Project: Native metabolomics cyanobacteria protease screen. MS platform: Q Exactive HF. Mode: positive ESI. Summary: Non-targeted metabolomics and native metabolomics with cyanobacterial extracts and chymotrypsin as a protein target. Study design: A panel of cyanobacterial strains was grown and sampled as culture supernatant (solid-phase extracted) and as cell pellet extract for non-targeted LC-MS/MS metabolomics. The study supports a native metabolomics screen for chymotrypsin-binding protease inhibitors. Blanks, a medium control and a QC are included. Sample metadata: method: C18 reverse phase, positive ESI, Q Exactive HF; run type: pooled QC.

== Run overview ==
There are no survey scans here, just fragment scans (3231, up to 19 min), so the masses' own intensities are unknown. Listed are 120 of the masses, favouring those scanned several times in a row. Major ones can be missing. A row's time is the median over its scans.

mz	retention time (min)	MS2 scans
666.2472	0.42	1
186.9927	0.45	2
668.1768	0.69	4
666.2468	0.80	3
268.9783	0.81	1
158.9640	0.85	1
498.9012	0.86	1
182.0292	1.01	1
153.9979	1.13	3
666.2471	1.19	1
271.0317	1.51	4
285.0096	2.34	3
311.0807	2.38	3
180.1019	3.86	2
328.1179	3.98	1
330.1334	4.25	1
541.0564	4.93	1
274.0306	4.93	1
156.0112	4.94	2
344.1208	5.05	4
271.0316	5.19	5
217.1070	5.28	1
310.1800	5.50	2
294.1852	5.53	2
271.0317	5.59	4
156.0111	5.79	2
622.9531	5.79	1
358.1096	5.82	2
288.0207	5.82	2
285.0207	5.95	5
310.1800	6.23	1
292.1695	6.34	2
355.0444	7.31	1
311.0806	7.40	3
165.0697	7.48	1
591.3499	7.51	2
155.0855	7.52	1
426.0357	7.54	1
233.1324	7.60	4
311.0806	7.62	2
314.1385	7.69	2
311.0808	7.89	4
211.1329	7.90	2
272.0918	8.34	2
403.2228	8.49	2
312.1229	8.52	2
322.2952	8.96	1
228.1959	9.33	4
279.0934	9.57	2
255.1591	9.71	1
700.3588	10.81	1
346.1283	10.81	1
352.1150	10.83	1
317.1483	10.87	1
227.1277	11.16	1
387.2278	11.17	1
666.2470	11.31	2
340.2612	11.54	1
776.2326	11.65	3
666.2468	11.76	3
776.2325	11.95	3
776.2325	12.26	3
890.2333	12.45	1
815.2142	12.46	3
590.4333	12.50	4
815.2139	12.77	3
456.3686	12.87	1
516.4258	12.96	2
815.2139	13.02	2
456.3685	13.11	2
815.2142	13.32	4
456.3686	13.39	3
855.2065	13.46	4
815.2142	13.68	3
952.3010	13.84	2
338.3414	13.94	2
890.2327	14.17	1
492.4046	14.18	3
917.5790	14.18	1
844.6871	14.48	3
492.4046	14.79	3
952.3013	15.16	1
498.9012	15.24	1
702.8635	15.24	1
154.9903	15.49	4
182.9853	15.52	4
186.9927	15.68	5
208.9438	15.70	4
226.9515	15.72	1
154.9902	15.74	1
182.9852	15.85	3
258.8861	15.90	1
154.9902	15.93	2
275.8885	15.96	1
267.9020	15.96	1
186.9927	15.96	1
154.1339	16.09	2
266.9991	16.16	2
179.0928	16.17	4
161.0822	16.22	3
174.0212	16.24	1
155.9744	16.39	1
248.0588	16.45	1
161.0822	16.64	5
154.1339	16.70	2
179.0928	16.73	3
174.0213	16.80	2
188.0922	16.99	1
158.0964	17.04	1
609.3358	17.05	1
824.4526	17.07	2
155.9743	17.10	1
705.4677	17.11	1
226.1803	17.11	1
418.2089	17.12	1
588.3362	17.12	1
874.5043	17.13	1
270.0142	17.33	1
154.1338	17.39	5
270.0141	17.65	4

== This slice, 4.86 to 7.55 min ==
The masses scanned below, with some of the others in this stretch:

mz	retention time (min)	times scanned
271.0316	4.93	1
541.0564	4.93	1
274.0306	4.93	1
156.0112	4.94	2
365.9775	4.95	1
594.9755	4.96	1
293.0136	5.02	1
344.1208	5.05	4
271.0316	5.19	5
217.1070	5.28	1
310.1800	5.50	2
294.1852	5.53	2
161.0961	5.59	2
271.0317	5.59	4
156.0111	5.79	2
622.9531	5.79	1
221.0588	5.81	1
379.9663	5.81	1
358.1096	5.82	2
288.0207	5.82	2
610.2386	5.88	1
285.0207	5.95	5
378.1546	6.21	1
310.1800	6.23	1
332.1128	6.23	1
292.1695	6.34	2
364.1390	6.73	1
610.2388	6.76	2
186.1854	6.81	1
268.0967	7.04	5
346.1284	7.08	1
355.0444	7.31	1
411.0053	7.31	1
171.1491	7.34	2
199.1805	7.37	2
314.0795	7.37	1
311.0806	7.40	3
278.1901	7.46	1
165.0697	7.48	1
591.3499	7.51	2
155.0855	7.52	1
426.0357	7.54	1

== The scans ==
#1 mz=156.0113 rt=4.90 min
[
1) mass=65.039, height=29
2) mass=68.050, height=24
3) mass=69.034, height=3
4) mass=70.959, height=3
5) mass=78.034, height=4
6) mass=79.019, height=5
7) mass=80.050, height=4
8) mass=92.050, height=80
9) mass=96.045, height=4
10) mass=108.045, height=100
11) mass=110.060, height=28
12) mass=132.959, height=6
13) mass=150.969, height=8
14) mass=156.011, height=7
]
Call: The ion is C6H6NO2S+. Likely class: Benzene and substituted derivatives.
Annotated peaks: 65.039 C5H5+ | 68.050 C4H6N+ | 79.019 C5H3O+ | 80.050 C5H6N+ | 92.050 C6H6N+ | 108.045 C6H6NO+ | 156.011 C6H6NO2S+ precursor

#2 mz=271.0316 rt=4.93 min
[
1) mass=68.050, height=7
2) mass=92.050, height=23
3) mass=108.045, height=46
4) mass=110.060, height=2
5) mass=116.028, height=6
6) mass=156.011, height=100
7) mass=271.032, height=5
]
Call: Level 2: sulfamethizole | C9H10N4O2S2 | [M+H]+ | Cc1nnc(NS(=O)(=O)c2ccc(N)cc2)s1.
Annotated peaks: 68.050 C4H6N+ | 92.050 C6H6N+ from *c1ccc(N)cc1 | 108.045 C6H6NO+ | 110.060 C6H8NO+ | 116.028 C3H6N3S+ | 156.011 C6H6NO2S+ from *S(=O)(=O)c1ccc(N)cc1 | 271.032 C9H11N4O2S2+ precursor

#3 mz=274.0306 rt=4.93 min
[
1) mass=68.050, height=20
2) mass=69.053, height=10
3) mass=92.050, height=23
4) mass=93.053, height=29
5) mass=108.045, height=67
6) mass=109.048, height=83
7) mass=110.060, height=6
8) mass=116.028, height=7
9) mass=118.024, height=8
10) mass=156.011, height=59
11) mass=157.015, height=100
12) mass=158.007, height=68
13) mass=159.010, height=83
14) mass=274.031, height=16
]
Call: Fragments with one fitting formula: 108.045 C6H6NO+, 92.050 C6H6N+, 68.050 C4H6N+.

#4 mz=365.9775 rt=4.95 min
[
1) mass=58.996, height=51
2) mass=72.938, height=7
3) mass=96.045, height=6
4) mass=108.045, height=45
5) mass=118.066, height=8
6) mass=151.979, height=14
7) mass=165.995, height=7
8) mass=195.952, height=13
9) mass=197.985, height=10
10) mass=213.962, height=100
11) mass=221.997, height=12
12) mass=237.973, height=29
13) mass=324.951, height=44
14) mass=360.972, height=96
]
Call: Likely inorganic or metal-containing ion.

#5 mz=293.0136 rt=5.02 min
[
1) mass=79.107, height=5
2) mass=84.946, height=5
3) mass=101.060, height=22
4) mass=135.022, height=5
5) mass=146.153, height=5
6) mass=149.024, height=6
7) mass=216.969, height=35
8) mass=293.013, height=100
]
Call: The ion is C9H10N4NaO2S2+. Another ion of the same compound would help confirm this.

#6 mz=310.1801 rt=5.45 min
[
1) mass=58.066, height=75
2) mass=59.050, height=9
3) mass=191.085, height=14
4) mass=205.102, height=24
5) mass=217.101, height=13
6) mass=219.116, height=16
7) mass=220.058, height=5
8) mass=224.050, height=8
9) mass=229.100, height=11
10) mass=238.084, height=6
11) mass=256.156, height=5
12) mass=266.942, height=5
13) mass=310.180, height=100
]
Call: Precursor loses C3H9NO2 to 219.116. Formula candidates: C20H24NO2+ 0.85. Under C20H24NO2+: peaks explained: 205.102 C16H13+, 191.085 C15H11+, 59.050 C3H7O+, 58.066 C3H8N+.

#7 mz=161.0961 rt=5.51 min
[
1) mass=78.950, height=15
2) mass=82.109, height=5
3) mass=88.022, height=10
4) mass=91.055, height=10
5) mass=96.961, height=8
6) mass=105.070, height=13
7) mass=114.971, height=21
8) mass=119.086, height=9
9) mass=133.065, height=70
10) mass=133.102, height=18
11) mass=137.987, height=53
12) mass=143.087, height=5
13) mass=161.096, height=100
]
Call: The ion is C11H13O+.
Annotated peaks: 91.055 C7H7+ | 105.070 C8H9+ | 119.086 C9H11+ | 133.065 C9H9O+ | 133.102 C10H13+ | 143.087 C11H11+ | 161.096 C11H13O+ precursor

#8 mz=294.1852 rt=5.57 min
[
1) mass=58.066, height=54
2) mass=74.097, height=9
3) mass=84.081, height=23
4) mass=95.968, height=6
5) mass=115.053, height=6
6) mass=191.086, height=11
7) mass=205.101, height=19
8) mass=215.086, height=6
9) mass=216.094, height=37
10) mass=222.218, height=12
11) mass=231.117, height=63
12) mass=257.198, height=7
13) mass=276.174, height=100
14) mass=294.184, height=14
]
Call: [M+H]+ of C20H23NO, probably E-10-Hydroxyamitriptyline, CN(C)CCC=C1c2ccccc2CC(O)c2ccccc21.
Chance of each structure for C20H23NO [M+H]+: E-10-Hydroxyamitriptyline, CN(C)CCC=C1c2ccccc2CC(O)c2ccccc21 71% | CN(C)CCCC1(O)c2ccccc2C=Cc2ccccc21 5% | not listed 24%
Annotated peaks: 58.066 C3H8N+ dimethyliminium | 74.097 C4H12N+ from *CCN(C)C | 84.081 C5H10N+ | 191.086 C15H11+ | 205.101 C16H13+ | 216.094 C17H12+• | 231.117 C18H15+ | 276.174 C20H22N+ | 294.184 C20H24NO+ precursor

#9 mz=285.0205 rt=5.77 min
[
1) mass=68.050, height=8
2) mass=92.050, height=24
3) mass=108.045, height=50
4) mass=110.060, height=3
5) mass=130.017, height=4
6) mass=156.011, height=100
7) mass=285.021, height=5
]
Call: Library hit: Sulfachloropyridazine; C10H9ClN4O2S; [M+H]+; Nc1ccc(S(=O)(=O)Nc2ccc(Cl)nn2)cc1. No standard was run, so an isomer is possible.
Annotated peaks: 68.050 C4H6N+ | 92.050 C6H6N+ from *c1ccc(N)cc1 | 108.045 C6H6NO+ | 110.060 C6H8NO+ | 130.017 C4H5ClN3+ from *Nc1ccc(Cl)nn1 | 156.011 C6H6NO2S+ from *S(=O)(=O)c1ccc(N)cc1 | 285.021 C10H10ClN4O2S+ precursor

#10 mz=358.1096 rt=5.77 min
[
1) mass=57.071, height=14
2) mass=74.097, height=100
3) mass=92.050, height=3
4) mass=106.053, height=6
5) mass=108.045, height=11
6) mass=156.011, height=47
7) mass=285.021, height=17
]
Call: Fragments with one fitting formula: 108.045 C6H6NO+, 74.097 C4H12N+, 57.071 C4H9+.

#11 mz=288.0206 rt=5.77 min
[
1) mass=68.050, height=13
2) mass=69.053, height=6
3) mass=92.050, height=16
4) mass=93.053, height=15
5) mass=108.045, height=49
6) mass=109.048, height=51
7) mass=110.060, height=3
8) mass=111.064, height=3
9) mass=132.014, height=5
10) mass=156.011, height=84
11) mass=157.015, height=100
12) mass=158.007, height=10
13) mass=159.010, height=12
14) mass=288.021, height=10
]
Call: The ion is C10H11ClN3O3S+.
Annotated peaks: 68.050 C4H6N+ | 92.050 C6H6N+ | 108.045 C6H6NO+ | 156.011 C6H6NO2S+ | 159.010 C4H5N3O2S+• | 288.021 C10H11ClN3O3S+ precursor

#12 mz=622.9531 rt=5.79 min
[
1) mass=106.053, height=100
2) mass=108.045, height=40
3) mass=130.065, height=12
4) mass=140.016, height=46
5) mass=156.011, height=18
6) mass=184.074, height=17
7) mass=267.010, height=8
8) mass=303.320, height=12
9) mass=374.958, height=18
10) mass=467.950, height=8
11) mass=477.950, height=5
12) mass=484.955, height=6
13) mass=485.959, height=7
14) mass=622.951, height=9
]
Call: Fragments with one fitting formula: 130.065 C9H8N+, 108.045 C6H6NO+.

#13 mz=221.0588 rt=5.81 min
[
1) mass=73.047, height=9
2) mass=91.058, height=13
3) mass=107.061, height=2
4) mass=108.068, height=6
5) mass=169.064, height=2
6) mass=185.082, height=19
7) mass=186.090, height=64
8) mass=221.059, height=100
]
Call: Likely formula C10H9ClN4 ([M+H]+, ion C10H10ClN4+).
Chance of each structure for C10H9ClN4 [M+H]+: 4-N-(6-chloropyridazin-3-yl)benzene-1,4-diamine, Nc1ccc(Nc2ccc(Cl)nn2)cc1 29% | 4-N-(5-chloropyrimidin-2-yl)benzene-1,4-diamine, Nc1ccc(Nc2ncc(Cl)cn2)cc1 4% | Nc1ccc(Nc2nccc(Cl)n2)cc1 (in silico) 3% | not listed 64%
Annotated peaks: 185.082 C10H9N4+ | 186.090 C10H10N4+• | 221.059 C10H10ClN4+ precursor

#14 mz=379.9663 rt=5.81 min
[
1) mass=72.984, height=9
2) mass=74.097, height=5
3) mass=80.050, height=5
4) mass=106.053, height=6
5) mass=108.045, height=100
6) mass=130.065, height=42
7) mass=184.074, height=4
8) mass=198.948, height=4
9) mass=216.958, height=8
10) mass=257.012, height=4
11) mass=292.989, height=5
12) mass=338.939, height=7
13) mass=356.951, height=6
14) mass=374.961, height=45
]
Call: Fragments with one fitting formula: 130.065 C9H8N+, 108.045 C6H6NO+, 80.050 C5H6N+. Commonly read as 130.065 (indole methylene), though other structures fit.

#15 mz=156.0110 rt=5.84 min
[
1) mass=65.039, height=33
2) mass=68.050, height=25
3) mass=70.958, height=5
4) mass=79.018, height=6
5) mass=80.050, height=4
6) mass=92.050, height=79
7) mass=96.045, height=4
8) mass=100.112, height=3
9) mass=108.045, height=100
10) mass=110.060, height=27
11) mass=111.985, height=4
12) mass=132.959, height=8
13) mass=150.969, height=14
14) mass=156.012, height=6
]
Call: The ion is C6H6NO2S+. Likely class: Benzene and substituted derivatives.
Annotated peaks: 65.039 C5H5+ | 68.050 C4H6N+ | 79.018 C5H3O+ | 92.050 C6H6N+ | 108.045 C6H6NO+ | 156.012 C6H6NO2S+ precursor

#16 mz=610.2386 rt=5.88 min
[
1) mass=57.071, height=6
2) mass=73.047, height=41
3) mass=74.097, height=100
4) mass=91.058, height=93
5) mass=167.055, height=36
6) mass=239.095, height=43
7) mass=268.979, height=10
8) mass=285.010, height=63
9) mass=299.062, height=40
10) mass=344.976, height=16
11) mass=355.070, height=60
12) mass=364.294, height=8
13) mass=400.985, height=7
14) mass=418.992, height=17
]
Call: Likely siloxane background ion.

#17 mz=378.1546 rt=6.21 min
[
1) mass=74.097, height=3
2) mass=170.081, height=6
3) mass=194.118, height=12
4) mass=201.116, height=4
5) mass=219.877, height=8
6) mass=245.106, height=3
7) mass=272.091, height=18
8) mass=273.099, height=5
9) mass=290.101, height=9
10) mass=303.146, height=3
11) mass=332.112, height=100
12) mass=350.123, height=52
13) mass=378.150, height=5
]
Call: Best ion formula, uncertain: C19H24NO7+.
Annotated peaks: 170.081 C8H12NO3+ | 194.118 C11H16NO2+ | 272.091 C15H14NO4+ | 273.099 C12H17O7+ | 332.112 C17H18NO6+ | 350.123 C17H20NO7+

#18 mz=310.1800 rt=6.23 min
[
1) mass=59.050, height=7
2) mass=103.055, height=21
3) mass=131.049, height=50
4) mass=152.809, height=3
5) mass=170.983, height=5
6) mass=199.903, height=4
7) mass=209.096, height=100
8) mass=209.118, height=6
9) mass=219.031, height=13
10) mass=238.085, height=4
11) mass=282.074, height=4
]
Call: The ion is C20H24NO2+.
Annotated peaks: 59.050 C3H7O+ | 103.055 C8H7+ | 131.049 C9H7O+ | 209.096 C15H13O+

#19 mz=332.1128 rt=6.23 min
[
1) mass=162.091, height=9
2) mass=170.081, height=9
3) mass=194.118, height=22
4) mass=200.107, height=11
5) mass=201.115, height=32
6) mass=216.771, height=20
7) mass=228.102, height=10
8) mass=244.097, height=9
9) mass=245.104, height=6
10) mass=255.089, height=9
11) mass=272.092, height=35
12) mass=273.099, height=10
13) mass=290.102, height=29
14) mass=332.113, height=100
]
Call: Best ion formula, uncertain: C17H18NO6+.
Annotated peaks: 162.091 C10H12NO+ | 170.081 C8H12NO3+ | 200.107 C13H14NO+ | 201.115 C13H15NO+• | 228.102 C14H14NO2+ | 244.097 C14H14NO3+ | 245.104 C14H15NO3+• | 255.089 C15H13NO3+• | 272.092 C15H14NO4+ | 273.099 C15H15NO4+• | 332.113 C17H18NO6+ precursor

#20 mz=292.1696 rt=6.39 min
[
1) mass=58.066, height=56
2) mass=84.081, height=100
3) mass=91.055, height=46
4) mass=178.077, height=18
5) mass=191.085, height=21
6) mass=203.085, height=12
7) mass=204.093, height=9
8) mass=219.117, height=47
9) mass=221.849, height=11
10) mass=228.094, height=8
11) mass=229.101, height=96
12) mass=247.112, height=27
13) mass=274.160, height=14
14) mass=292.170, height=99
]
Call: Likely formula C20H21NO ([M+H]+, ion C20H22NO+). Likely class: Dibenzocycloheptenes.
Chance of each structure for C20H21NO [M+H]+: CN(C)CCC=C1c2ccccc2C2OC2c2ccccc21 24% | CN(C)CCC=C1c2ccccc2CC(=O)c2ccccc21 (in silico) 14% | not listed 62%
Annotated peaks: 58.066 C3H8N+ | 84.081 C5H10N+ | 91.055 C7H7+ | 178.077 C14H10+• | 191.085 C15H11+ | 219.117 C17H15+ | 229.101 C18H13+ | 247.112 C18H15O+ | 274.160 C20H20N+ | 292.170 C20H22NO+ precursor

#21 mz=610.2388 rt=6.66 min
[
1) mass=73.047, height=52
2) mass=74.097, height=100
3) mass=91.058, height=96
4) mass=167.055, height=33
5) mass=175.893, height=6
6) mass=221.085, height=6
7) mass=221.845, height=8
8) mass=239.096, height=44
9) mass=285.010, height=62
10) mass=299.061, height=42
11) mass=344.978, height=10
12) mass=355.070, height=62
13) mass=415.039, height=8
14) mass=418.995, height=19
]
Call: Likely siloxane background ion.

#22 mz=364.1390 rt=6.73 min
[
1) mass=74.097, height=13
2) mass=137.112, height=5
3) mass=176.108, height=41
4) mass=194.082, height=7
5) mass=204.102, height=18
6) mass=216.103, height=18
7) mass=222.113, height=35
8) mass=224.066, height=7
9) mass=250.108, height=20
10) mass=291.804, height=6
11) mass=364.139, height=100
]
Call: Formula only (level 4): ion C18H22NO7+; adduct uncertain.
Annotated peaks: 176.108 C11H14NO+ | 194.082 C10H12NO3+ | 204.102 C12H14NO2+ | 216.103 C13H14NO2+ | 222.113 C12H16NO3+ | 250.108 C13H16NO4+ | 364.139 C18H22NO7+ precursor

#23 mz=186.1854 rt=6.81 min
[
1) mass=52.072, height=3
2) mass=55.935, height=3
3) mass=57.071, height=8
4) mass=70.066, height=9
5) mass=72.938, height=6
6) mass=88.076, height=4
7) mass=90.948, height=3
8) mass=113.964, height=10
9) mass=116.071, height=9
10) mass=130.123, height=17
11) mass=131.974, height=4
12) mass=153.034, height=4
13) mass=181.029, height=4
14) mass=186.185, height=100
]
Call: Likely formula C11H23NO ([M+H]+, ion C11H24NO+).

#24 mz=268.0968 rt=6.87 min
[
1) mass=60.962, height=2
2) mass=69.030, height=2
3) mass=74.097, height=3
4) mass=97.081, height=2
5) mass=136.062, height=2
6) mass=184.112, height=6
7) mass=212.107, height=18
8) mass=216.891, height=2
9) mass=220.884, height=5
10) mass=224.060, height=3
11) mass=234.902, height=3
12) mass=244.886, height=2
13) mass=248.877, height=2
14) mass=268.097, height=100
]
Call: The ion is C16H14NO3+.

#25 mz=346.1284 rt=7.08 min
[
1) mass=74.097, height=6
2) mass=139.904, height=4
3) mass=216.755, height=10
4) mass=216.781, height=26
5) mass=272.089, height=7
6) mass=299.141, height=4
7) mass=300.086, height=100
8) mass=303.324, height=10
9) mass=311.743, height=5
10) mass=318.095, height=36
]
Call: Precursor loses C2H6O to 300.086. Fragments with one fitting formula: 74.097 C4H12N+.

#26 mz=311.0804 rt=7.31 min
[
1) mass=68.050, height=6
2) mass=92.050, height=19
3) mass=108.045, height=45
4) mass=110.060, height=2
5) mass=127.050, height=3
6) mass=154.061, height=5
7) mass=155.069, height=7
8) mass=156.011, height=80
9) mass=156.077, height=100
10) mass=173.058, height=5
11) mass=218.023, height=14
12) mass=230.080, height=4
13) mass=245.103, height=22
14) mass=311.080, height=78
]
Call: C12H14N4O4S, seen as [M+H]+. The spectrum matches Sulfadimethoxine, n1c(OC)cc(NS(=O)(=O)c2ccc(N)cc2)nc1OC (MSI level 2). Could also be Sulfadoxine (COc1ncnc(NS(=O)(=O)c2ccc(N)cc2)c1OC).
Annotated peaks: 92.050 C6H6N+ | 108.045 C6H6NO+ | 110.060 C6H8NO+ | 127.050 C5H7N2O2+ | 154.061 C6H8N3O2+ | 156.011 C6H6NO2S+ | 156.077 C6H10N3O2+ | 218.023 C6H8N3O4S+ | 245.103 C12H13N4O2+ | 311.080 C12H15N4O4S+ precursor

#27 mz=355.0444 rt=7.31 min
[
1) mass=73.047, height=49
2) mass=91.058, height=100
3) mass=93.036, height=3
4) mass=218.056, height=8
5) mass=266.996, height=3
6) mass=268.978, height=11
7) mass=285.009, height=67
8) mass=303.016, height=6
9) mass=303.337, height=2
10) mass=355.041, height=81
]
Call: Likely siloxane background ion.

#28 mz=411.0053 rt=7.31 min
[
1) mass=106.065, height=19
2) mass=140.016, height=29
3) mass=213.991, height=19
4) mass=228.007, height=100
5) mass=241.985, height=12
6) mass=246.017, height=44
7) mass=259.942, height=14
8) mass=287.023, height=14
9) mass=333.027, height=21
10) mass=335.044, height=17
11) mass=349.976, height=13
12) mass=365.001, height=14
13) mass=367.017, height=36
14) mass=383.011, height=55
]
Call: Precursor loses CO to 383.011, CO2 to 367.017, CH2O2 to 365.001. Formula candidates: C16H12ClN2O7S+ 0.53. The first would be C16H11ClN2O7S as [M+H]+. Under C16H12ClN2O7S+: fragments: 383.011 C15H12ClN2O6S+, 367.017 C15H12ClN2O5S+, 365.001 C15H10ClN2O5S+, 335.044 C15H12ClN2O5+, 333.027 C15H10ClN2O5+, 241.985 C9H5ClNO5+, 228.007 C9H7ClNO4+, 213.991 C8H5ClNO4+, 140.016 C6H6NOS+, 106.065 C7H8N+.

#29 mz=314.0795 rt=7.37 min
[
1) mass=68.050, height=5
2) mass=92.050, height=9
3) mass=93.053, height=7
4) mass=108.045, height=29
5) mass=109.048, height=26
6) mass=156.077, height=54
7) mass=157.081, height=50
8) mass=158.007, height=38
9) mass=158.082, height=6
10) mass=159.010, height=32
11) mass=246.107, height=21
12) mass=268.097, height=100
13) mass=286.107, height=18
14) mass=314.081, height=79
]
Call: Fragments with one fitting formula: 156.077 C6H10N3O2+, 108.045 C6H6NO+, 92.050 C6H6N+, 68.050 C4H6N+.

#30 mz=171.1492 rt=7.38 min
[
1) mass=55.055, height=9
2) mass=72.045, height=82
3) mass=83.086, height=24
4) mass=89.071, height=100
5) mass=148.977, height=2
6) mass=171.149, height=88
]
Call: Likely formula C9H18N2O ([M+H]+, ion C9H19N2O+).
Chance of each structure for C9H18N2O [M+H]+: 3-Cyclohexyl-1,1-dimethylurea, CN(C)C(=O)NC1CCCCC1 28% | not listed 72%
Annotated peaks: 55.055 C4H7+ | 72.045 C3H6NO+ | 83.086 C6H11+ | 89.071 C3H9N2O+ | 171.149 C9H19N2O+ precursor

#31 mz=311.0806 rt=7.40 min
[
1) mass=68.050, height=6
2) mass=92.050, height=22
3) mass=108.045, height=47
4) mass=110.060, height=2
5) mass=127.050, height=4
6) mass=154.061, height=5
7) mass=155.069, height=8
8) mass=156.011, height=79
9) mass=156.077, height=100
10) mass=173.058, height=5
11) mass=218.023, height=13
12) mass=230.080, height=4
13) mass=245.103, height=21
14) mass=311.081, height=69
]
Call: [M+H]+ of Sulfadimethoxine (C12H14N4O4S); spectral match. COc1cc(NS(=O)(=O)c2ccc(N)cc2)nc(OC)n1 The isomer Sulfadoxine (COc1ncnc(NS(=O)(=O)c2ccc(N)cc2)c1OC) fits about as well.
Annotated peaks: 68.050 C4H6N+ | 92.050 C6H6N+ | 108.045 C6H6NO+ | 110.060 C6H8NO+ | 127.050 C5H7N2O2+ | 154.061 C6H8N3O2+ | 156.011 C6H6NO2S+ | 156.077 C6H10N3O2+ | 218.023 C6H8N3O4S+ | 245.103 C12H13N4O2+ | 311.081 C12H15N4O4S+ precursor

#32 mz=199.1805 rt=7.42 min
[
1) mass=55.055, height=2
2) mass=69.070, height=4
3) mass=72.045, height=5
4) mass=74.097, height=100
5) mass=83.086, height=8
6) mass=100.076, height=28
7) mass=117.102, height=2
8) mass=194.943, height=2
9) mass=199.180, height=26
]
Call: Likely formula C11H22N2O ([M+H]+, ion C11H23N2O+).
Chance of each structure for C11H22N2O [M+H]+: 3-cyclohexyl-1,1-diethylurea, CCN(CC)C(=O)NC1CCCCC1 20% | not listed 80%
Annotated peaks: 72.045 C3H6NO+ | 74.097 C4H12N+ | 83.086 C6H11+ | 100.076 C5H10NO+ | 199.180 C11H23N2O+ precursor

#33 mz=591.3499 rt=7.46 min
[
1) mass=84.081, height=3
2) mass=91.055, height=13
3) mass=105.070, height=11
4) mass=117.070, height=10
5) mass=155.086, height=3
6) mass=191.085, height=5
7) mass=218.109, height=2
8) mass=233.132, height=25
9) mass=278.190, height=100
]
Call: Fragments with one fitting formula: 117.070 C9H9+, 105.070 C8H9+, 91.055 C7H7+. Formula candidates: C28H51N2O11+ 0.15.

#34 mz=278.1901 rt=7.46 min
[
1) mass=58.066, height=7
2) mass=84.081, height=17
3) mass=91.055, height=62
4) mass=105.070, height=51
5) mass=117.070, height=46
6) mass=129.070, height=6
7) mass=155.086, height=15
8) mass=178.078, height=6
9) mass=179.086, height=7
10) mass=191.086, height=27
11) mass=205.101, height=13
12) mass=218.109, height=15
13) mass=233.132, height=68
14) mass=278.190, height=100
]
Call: Neutral formula C20H23N ([M+H]+); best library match Amitriptyline, SMILES CN(C)CCC=C1c2ccccc2CCc2ccccc21.
Annotated peaks: 58.066 C3H8N+ dimethyliminium | 84.081 C5H10N+ | 91.055 C7H7+ benzyl/tropylium | 105.070 C8H9+ | 117.070 C9H9+ | 129.070 C10H9+ | 155.086 C12H11+ | 179.086 C14H11+ | 191.086 C15H11+ | 205.101 C16H13+ from *C=C1c2ccccc2CCc2ccccc21 | 218.109 C17H14+• | 233.132 C18H17+ | 278.190 C20H24N+ precursor

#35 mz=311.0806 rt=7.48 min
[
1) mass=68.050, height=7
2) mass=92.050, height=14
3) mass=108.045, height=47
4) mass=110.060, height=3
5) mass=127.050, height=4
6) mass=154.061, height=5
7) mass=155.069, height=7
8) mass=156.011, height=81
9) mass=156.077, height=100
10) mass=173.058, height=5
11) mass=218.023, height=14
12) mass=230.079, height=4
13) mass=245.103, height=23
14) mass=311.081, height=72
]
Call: Putatively Sulfadimethoxine (C12H14N4O4S, [M+H]+): COc1cc(NS(=O)(=O)c2ccc(N)cc2)nc(OC)n1 Could also be Sulfadoxine (COc1ncnc(NS(=O)(=O)c2ccc(N)cc2)c1OC).
Annotated peaks: 92.050 C6H6N+ | 108.045 C6H6NO+ | 110.060 C6H8NO+ | 127.050 C5H7N2O2+ | 154.061 C6H8N3O2+ | 156.011 C6H6NO2S+ | 156.077 C6H10N3O2+ | 218.023 C6H8N3O4S+ | 245.103 C12H13N4O2+ | 311.081 C12H15N4O4S+ precursor

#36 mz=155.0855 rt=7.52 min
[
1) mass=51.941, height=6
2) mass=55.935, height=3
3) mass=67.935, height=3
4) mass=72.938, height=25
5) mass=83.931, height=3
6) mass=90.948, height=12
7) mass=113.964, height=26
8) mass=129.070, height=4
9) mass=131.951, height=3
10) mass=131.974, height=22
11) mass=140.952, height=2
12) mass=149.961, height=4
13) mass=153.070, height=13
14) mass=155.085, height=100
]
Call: Best ion formula, uncertain: C12H11+. May be an in-source fragment.

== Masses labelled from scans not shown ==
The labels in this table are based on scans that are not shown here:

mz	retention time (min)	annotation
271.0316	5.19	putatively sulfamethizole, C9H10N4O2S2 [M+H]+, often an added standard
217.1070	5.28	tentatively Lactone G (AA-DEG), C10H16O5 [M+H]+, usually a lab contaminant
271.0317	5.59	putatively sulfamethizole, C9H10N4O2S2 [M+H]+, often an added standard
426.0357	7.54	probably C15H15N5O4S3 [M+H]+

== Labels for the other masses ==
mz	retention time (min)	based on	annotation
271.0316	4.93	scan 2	putatively sulfamethizole, C9H10N4O2S2 [M+H]+, often an added standard
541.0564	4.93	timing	probably [2M+H]+ of the molecule that gives 271.0316 (putatively sulfamethizole), often an added standard
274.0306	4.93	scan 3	no label
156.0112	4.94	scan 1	C6H6NO2S+
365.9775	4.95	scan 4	probably an inorganic or metal-containing ion
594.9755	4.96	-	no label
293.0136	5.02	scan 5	probably C9H10N4NaO2S2+
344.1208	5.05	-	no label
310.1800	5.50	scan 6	no label
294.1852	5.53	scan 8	likely E-10-Hydroxyamitriptyline, C20H23NO [M+H]+
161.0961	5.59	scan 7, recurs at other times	C11H13O+ (perhaps background, or a peak's tail)
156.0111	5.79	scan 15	C6H6NO2S+
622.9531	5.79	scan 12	no label
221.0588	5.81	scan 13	probably C10H9ClN4 [M+H]+
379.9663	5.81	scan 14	no label
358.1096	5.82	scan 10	no label
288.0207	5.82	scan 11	C10H11ClN3O3S+
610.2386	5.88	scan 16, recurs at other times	probably a siloxane background ion (perhaps background, or a peak's tail)
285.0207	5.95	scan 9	putatively Sulfachloropyridazine, C10H9ClN4O2S [M+H]+, often an added standard
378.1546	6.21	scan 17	tentatively C19H24NO7+
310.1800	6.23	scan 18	C20H24NO2+
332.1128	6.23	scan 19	tentatively C17H18NO6+
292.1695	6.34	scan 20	probably C20H21NO [M+H]+
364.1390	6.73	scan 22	C18H22NO7+
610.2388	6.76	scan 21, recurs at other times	probably a siloxane background ion (perhaps background, or a peak's tail)
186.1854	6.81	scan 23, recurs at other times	probably C11H23NO [M+H]+ (perhaps background, or a peak's tail)
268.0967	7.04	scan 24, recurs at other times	probably C16H14NO3+ (perhaps background, or a peak's tail)
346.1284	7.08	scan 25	no label
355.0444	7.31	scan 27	probably a siloxane background ion
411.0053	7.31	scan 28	no label
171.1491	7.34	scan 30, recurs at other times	probably C9H18N2O [M+H]+ (perhaps background, or a peak's tail)
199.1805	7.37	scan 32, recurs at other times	probably C11H22N2O [M+H]+ (perhaps background, or a peak's tail)
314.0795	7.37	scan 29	no label
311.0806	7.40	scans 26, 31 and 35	putatively Sulfadimethoxine or an isomer, C12H14N4O4S [M+H]+, often an added standard
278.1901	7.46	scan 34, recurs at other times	putatively Amitriptyline, C20H23N [M+H]+ (perhaps background, or a peak's tail)
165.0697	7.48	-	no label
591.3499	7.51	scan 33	no label
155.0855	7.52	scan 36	tentatively C12H11+

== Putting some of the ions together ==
- At 4.93 min, 2 masses probably come from one molecule, putatively sulfamethizole (C9H10N4O2S2), often an added standard: 271.0316 [M+H]+ and 541.0564 [2M+H]+.